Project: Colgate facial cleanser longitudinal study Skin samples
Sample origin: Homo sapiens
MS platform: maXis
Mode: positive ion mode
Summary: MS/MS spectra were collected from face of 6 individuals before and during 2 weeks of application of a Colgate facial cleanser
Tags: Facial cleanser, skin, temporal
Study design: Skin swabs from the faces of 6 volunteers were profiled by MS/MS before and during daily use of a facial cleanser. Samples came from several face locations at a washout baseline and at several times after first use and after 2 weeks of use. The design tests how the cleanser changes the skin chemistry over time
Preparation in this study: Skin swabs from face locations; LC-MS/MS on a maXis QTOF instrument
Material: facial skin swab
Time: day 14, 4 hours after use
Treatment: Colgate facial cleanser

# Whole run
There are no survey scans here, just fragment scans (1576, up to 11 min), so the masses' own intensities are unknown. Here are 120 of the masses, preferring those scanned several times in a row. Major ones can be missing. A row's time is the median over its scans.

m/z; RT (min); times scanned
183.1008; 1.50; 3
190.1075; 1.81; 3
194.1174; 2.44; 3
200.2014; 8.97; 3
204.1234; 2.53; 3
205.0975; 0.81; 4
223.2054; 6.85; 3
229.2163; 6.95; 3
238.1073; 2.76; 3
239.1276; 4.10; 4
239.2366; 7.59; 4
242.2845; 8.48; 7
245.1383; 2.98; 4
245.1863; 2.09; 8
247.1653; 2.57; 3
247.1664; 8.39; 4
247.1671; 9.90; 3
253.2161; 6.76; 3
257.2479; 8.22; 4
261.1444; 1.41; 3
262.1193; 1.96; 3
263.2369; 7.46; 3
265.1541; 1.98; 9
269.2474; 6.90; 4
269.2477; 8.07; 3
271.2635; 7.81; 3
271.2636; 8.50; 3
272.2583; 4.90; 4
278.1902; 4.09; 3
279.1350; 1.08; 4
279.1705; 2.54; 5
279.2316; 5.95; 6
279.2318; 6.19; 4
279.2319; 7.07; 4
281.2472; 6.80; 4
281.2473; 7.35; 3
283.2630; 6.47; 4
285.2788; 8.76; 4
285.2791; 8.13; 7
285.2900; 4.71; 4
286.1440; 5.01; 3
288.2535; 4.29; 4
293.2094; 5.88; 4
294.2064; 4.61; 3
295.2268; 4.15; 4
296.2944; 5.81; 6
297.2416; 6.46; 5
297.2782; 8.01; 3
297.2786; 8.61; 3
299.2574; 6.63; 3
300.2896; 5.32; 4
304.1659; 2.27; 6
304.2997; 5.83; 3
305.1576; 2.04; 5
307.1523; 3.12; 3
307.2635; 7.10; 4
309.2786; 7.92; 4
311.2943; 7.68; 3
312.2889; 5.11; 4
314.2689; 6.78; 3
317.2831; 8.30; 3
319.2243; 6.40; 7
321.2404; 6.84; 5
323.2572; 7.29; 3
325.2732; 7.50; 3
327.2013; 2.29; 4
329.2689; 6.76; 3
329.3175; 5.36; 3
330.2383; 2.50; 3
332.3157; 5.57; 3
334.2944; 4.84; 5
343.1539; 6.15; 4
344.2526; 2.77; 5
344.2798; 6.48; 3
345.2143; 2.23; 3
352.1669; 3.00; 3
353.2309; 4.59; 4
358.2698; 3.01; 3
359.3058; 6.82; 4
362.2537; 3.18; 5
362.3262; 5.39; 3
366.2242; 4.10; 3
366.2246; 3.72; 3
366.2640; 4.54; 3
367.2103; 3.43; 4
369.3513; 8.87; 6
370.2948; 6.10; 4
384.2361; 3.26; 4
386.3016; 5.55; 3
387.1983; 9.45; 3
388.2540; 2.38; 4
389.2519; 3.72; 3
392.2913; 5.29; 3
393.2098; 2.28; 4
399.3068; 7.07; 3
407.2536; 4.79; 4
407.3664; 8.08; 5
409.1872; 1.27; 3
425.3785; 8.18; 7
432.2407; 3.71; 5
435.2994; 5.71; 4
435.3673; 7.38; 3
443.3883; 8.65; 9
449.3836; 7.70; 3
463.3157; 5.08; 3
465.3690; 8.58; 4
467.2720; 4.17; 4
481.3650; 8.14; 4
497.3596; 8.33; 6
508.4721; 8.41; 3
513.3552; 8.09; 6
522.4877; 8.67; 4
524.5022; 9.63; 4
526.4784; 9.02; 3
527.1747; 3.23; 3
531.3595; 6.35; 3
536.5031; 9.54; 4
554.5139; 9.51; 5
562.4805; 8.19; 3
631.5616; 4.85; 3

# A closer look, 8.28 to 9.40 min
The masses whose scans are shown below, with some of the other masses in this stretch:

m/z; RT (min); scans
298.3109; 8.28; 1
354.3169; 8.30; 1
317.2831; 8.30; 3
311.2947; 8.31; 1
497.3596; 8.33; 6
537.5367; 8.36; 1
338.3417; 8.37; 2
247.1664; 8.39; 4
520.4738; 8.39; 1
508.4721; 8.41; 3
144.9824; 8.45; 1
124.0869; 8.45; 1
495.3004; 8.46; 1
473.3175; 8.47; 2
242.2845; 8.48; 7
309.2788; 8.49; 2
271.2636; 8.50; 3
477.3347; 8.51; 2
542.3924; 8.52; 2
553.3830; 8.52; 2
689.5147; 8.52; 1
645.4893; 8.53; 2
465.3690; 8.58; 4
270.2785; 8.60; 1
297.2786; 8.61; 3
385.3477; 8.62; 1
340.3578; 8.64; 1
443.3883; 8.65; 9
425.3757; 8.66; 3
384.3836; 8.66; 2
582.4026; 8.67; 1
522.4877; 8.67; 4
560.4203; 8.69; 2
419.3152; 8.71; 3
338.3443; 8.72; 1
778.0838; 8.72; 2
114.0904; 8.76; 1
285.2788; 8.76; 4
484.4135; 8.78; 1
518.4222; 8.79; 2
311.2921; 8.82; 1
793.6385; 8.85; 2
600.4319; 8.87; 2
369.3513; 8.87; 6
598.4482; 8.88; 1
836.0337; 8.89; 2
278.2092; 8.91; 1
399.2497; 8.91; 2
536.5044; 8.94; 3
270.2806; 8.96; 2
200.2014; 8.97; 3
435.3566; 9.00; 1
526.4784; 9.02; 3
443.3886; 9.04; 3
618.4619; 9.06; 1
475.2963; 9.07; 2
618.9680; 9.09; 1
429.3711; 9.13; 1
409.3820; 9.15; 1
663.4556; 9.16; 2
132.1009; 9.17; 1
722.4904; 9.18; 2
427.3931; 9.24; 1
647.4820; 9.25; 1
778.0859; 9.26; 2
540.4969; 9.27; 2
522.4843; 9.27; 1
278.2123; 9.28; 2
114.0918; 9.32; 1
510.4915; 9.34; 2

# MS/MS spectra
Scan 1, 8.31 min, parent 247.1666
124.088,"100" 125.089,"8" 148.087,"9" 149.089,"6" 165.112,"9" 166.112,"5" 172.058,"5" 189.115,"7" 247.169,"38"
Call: Ion formula C12H19N6+; adduct and structure open. A better scan would help confirm this.

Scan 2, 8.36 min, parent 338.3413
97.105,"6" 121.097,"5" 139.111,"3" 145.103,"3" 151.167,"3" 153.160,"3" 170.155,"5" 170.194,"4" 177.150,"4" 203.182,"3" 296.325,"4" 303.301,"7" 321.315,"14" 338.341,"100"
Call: A weak lead: FA 22:1 amide, C22H43NO, [M+H]+.

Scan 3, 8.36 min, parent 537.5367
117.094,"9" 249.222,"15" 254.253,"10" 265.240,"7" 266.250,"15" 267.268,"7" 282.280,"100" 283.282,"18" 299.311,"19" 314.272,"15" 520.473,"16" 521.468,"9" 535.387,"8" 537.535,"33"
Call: Tentative composition C34H69N2O2+.
Possible structures for C34H68N2O2 [M+H]+ (probability):
- N-[2-(hexadecanoylamino)ethyl]hexadecanamide, CCCCCCCCCCCCCCCC(=O)NCCNC(=O)CCCCCCCCCCCCCCC (0.38)
- other (0.62)
Peak assignments:
- m/z 537.535 C34H69N2O2+ (precursor)
- m/z 282.280 C18H36NO+
- m/z 267.268 C18H35O+
- m/z 266.250 C17H32NO+
- m/z 249.222 C17H29O+

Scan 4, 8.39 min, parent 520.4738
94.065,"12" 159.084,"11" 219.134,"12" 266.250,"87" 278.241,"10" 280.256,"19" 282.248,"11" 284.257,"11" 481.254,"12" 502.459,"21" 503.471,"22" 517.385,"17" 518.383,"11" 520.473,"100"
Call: Formula candidates: C33H62NO3+ 0.30. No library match.

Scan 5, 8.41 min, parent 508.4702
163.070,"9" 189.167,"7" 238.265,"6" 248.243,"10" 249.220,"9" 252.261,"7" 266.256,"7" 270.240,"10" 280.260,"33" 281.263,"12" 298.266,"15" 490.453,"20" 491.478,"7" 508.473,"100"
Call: Ion formula C32H62NO3+; adduct and structure open. A better scan would help confirm this.

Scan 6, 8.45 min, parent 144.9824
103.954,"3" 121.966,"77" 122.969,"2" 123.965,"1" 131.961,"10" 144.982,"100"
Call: Likely inorganic or metal-containing ion.

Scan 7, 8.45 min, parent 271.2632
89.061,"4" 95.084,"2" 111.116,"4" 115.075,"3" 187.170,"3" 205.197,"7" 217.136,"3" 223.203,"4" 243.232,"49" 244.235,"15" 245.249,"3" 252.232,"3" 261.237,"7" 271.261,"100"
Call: Ion C17H35O2+, likely [M+H]+ of C17H34O2; structure open. Likely class: Fatty Acyls.
Peak assignments:
- m/z 271.261 C17H35O2+ (precursor)
- m/z 245.249 C15H33O2+ (loss of C2H2)
- m/z 243.232 C15H31O2+ (loss of C2H4)
- m/z 205.197 C15H25+
- m/z 187.170 C11H23O2+ (loss of C6H12)
- m/z 115.075 C6H11O2+
- m/z 111.116 C8H15+

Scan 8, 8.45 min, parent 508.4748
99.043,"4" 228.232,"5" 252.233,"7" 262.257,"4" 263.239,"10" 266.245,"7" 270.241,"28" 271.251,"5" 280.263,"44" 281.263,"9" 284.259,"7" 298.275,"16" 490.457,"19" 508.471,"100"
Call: A weak lead: Cer 32:2;O2, C32H61NO3, [M+H]+. A better scan would help confirm this.
Peak assignments:
- m/z 508.471 C32H62NO3+ (precursor)
- m/z 298.275 C18H36NO2+
- m/z 284.259 C17H34NO2+
- m/z 280.263 C18H34NO+
- m/z 270.241 C16H32NO2+
- m/z 263.239 C18H31O+
- m/z 252.233 C16H30NO+
- m/z 228.232 C14H30NO+
- m/z 99.043 C5H7O2+

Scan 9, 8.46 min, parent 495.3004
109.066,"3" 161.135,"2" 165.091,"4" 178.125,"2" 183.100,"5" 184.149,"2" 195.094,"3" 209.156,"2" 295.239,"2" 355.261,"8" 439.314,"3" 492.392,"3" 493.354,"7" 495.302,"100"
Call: Ion formula C29H45NaO3P+; adduct and structure open. Another ion of the same compound would help confirm this.

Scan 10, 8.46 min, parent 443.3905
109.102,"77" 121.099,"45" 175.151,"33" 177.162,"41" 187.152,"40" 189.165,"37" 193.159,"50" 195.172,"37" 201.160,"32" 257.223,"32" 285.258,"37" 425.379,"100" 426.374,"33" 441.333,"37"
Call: Mass differences fit H2O to 425.379. Formula candidates: C30H51O2+ 0.52; C27H55O2S+ 0.11. Under C30H51O2+: assigned product ions: 425.379 C30H49O+, 285.258 C21H33+, 193.159 C13H21O+, 189.165 C14H21+, 109.102 C8H13+. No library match.

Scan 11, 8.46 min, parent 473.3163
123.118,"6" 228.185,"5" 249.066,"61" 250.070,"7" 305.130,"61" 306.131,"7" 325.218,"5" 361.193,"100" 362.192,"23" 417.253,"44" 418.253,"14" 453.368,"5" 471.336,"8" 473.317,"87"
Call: Ion C29H46O3P+, likely [M+H]+ of C29H45O3P; structure open.
Possible structures for C29H45O3P [M+H]+ (probability):
- CC(C)(C)c1ccc(OP(C)(=O)Oc2ccc(C(C)(C)C)cc2C(C)(C)C)c(C(C)(C)C)c1 (0.25)
- bis(2,4-ditert-butylphenyl) methyl phosphite, COP(Oc1ccc(C(C)(C)C)cc1C(C)(C)C)Oc1ccc(C(C)(C)C)cc1C(C)(C)C (0.14)
- Cc1cc(C(C)(C)C)c(OP(O)Oc2ccc(C(C)(C)C)cc2C(C)(C)C)c(C(C)(C)C)c1 (0.11)
- other (0.50)
Peak assignments:
- m/z 473.317 C29H46O3P+ (precursor)
- m/z 417.253 C25H38O3P+ (loss of C4H8)
- m/z 361.193 C21H30O3P+
- m/z 305.130 C17H22O3P+
- m/z 249.066 C13H14O3P+

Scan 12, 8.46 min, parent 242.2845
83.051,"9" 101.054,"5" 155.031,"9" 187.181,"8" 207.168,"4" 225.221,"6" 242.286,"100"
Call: Tentative composition C16H36N+.

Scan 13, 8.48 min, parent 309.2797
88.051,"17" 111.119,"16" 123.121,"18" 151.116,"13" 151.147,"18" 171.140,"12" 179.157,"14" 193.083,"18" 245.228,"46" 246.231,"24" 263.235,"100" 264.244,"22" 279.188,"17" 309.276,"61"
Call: Ion C20H37O2+, likely [M+H]+ of C20H36O2; structure open.

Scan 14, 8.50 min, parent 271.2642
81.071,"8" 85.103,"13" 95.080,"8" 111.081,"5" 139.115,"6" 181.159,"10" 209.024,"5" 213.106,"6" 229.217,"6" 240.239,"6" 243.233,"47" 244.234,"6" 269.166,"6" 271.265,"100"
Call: Tentatively Ethyl pentadecanoate, CCCCCCCCCCCCCCC(=O)OCC or a related isomer (C17H34O2, [M+H]+). Likely class: Fatty Acyls.
Peak assignments:
- m/z 271.265 C17H35O2+ (precursor)
- m/z 243.233 C15H31O2+ (loss of C2H4)
- m/z 229.217 C14H29O2+ (loss of C3H6)
- m/z 111.081 C7H11O+
- m/z 85.103 C6H13+
- m/z 81.071 C6H9+

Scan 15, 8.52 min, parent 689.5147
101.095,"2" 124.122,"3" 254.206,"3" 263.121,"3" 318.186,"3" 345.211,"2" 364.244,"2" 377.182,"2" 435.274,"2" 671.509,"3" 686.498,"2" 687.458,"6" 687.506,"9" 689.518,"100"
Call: Tentative composition C36H74NaO10+. Another ion of the same compound would help confirm this.

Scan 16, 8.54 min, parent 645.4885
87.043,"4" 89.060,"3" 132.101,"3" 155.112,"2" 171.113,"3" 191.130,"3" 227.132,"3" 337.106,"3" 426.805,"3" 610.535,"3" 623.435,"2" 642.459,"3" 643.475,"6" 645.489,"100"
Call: Tentative composition C34H70NaO9+. Another ion of the same compound would help confirm this.

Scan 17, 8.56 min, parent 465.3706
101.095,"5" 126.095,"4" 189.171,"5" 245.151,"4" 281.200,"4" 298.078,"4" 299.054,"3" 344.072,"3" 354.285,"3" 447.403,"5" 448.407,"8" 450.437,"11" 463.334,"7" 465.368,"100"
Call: Tentative composition C30H50NaO2+. Another ion of the same compound would help confirm this.

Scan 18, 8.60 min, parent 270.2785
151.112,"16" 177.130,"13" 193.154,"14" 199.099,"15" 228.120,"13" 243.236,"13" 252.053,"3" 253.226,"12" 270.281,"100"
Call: Tentative composition C17H36NO+. A better scan would help confirm this.

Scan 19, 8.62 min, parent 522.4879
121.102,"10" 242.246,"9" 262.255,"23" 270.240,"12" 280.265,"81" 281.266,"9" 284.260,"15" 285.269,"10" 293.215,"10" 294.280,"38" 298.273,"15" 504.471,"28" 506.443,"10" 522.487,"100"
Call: Probably Cer 33:2;O2, C33H63NO3, as [M+H]+.
Peak assignments:
- m/z 522.487 C33H64NO3+ (precursor)
- m/z 298.273 C18H36NO2+
- m/z 294.280 C19H36NO+
- m/z 284.260 C17H34NO2+
- m/z 280.265 C18H34NO+
- m/z 262.255 C18H32N+
- m/z 242.246 C15H32NO+
- m/z 121.102 C9H13+

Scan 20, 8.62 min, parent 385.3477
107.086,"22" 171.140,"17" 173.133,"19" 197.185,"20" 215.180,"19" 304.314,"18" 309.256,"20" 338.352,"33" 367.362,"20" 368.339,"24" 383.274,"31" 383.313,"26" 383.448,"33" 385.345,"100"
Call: Tentative composition C27H45O+. A better scan would help confirm this.

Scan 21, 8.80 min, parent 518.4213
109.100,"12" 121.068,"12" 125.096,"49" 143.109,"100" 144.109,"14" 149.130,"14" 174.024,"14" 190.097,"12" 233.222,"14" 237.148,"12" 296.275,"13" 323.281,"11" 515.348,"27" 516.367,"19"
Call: Tentative composition C32H56NO4+. Much of the strong signal is not assigned to this ion.

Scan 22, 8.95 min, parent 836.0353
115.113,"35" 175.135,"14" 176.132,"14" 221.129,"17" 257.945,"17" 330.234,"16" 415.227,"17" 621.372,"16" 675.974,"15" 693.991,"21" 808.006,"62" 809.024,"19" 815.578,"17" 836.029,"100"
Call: Mass differences fit HCN to 809.024, C2H4 to 808.006. No confident formula. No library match.

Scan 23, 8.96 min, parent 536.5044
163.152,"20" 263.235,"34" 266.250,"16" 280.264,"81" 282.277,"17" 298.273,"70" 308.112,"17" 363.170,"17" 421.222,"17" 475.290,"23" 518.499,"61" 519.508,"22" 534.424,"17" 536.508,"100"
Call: Tentative composition C34H66NO3+. Much of the strong signal is not assigned to this ion.

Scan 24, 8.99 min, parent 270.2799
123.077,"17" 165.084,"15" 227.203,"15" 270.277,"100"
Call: Tentative composition C17H36NO+. A better scan would help confirm this.

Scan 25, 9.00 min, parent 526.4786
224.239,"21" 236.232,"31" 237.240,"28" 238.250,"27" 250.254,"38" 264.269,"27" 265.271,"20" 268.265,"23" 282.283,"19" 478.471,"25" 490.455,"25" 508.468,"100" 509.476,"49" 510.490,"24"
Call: Tentative composition C32H64NO4+.

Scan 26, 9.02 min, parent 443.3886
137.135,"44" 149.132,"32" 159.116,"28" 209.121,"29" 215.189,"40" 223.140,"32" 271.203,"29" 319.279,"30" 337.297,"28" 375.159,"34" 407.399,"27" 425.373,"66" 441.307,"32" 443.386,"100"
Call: Tentative composition C30H51O2+. Much of the strong signal is not assigned to this ion.

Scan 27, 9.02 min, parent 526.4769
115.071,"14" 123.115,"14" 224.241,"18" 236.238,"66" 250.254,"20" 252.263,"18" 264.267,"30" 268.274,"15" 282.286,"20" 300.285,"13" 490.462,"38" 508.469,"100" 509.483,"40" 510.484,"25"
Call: Mass differences fit H2O to 508.469. No confident formula. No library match.

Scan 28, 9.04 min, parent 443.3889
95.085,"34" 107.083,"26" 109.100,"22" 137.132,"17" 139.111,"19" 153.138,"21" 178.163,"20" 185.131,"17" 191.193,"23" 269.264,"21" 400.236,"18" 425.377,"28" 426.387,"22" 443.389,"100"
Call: Ion formula C30H51O2+; adduct and structure open.

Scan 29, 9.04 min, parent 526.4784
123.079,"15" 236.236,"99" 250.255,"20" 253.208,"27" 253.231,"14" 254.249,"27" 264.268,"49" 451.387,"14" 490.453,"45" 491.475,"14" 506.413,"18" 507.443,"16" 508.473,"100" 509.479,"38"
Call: Tentative composition C32H64NO4+.
Peak assignments:
- m/z 508.473 C32H62NO3+ (loss of H2O)
- m/z 264.268 C18H34N+
- m/z 254.249 C16H32NO+
- m/z 236.236 C16H30N+

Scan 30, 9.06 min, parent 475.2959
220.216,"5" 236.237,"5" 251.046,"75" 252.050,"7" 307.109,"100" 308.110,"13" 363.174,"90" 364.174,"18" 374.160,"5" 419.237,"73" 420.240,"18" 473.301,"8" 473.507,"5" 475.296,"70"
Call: Ion C28H44O4P+, likely [M+H]+ of C28H43O4P; structure open. Likely class: Organic phosphoric acids and derivatives.
Peak assignments:
- m/z 475.296 C28H44O4P+ (precursor)
- m/z 419.237 C24H36O4P+ (loss of C4H8)
- m/z 363.174 C20H28O4P+
- m/z 307.109 C16H20O4P+
- m/z 251.046 C12H12O4P+

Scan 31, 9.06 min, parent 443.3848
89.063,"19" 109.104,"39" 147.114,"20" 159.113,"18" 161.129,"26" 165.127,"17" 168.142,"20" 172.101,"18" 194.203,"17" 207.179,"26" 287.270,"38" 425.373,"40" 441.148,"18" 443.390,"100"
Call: Ion formula C30H51O2+; adduct and structure open. A better scan would help confirm this. Much of the strong signal is not assigned to this ion.

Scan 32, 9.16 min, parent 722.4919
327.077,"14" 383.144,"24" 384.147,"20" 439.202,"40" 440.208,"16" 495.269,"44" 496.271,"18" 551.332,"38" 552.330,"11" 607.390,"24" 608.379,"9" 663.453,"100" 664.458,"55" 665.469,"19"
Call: Tentative composition C44H69NO5P+.
Peak assignments:
- m/z 665.469 C42H66O4P+ (loss of C2H3NO)
- m/z 663.453 C42H64O4P+ (loss of C2H5NO)
- m/z 607.390 C38H56O4P+
- m/z 551.332 C34H48O4P+
- m/z 495.269 C30H40O4P+
- m/z 439.202 C26H32O4P+
- m/z 327.077 C18H16O4P+

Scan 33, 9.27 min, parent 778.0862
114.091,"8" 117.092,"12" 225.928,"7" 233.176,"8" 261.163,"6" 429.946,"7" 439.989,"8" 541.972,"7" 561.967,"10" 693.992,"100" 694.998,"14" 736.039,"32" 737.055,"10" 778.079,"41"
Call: Mass differences fit C3H6 to 736.039. Fragments with one fitting formula: 117.092 C6H13O2+. No confident formula. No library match.

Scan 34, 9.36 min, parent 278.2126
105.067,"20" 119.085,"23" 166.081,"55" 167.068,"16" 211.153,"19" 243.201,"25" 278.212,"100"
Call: Ion formula C17H28NO2+; adduct and structure open. A better scan would help confirm this.

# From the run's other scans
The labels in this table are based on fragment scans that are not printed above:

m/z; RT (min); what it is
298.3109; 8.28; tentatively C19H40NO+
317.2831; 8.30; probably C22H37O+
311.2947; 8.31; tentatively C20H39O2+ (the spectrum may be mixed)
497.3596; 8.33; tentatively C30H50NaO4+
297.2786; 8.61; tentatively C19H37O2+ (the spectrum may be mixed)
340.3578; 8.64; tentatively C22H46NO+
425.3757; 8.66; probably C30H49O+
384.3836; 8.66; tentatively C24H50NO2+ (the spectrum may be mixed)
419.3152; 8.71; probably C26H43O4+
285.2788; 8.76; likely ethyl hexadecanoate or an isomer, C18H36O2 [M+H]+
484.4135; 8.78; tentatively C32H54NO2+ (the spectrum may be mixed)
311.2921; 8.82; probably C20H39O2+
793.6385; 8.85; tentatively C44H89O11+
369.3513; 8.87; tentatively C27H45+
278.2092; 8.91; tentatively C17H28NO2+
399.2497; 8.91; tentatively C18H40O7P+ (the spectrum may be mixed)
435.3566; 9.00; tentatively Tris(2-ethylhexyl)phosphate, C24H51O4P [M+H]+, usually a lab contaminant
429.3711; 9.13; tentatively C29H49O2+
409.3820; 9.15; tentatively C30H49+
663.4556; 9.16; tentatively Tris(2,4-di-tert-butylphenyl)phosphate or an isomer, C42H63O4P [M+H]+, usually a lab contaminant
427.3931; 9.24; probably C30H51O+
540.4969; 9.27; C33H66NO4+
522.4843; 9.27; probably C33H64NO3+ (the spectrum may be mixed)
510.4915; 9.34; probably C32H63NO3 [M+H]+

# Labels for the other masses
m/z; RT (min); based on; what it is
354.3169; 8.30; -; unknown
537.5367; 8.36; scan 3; tentatively C34H69N2O2+
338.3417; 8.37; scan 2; tentatively FA 22:1 amide, C22H43NO [M+H]+, usually a lab contaminant
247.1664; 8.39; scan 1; probably C12H19N6+
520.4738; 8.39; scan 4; unknown
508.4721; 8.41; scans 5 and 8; tentatively Cer 32:2;O2, C32H61NO3 [M+H]+
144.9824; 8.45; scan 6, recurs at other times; probably an inorganic or metal-containing ion (perhaps background, or a peak's tail)
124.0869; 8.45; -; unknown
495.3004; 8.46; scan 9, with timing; probably [M+Na]+ of the molecule that gives 473.3175 (C29H45O3P)
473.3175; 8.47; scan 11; probably C29H45O3P [M+H]+
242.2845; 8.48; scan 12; tentatively C16H36N+
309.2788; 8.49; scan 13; probably C20H36O2 [M+H]+
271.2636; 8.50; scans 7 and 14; tentatively Ethyl pentadecanoate or an isomer, C17H34O2 [M+H]+
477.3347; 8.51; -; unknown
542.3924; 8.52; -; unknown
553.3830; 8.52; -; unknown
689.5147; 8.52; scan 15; tentatively C36H74NaO10+
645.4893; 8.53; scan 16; tentatively C34H70NaO9+
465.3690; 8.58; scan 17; tentatively C30H50NaO2+
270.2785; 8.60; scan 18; tentatively C17H36NO+
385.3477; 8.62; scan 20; tentatively C27H45O+
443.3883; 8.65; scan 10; unknown
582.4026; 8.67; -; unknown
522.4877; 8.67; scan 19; likely Cer 33:2;O2, C33H63NO3 [M+H]+
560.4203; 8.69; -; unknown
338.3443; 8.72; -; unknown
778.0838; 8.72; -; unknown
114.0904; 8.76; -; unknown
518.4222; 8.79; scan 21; tentatively C32H56NO4+ (the spectrum may be mixed)
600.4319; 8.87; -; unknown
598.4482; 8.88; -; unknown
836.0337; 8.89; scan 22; unknown
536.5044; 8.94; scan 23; tentatively C34H66NO3+ (the spectrum may be mixed)
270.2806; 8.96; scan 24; tentatively C17H36NO+
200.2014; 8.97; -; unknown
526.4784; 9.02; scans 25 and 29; tentatively C32H64NO4+
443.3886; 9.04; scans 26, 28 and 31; tentatively C30H51O2+ (the spectrum may be mixed)
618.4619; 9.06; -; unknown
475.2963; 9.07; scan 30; probably C28H43O4P [M+H]+
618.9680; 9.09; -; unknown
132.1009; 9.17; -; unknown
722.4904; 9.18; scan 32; tentatively C44H69NO5P+
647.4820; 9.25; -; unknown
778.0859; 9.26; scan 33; unknown
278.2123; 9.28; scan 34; probably C17H28NO2+
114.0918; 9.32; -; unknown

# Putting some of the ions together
- At 8.47 min, 2 masses probably come from one molecule, C29H45O3P: 473.3175 [M+H]+ and 495.3004 [M+Na]+.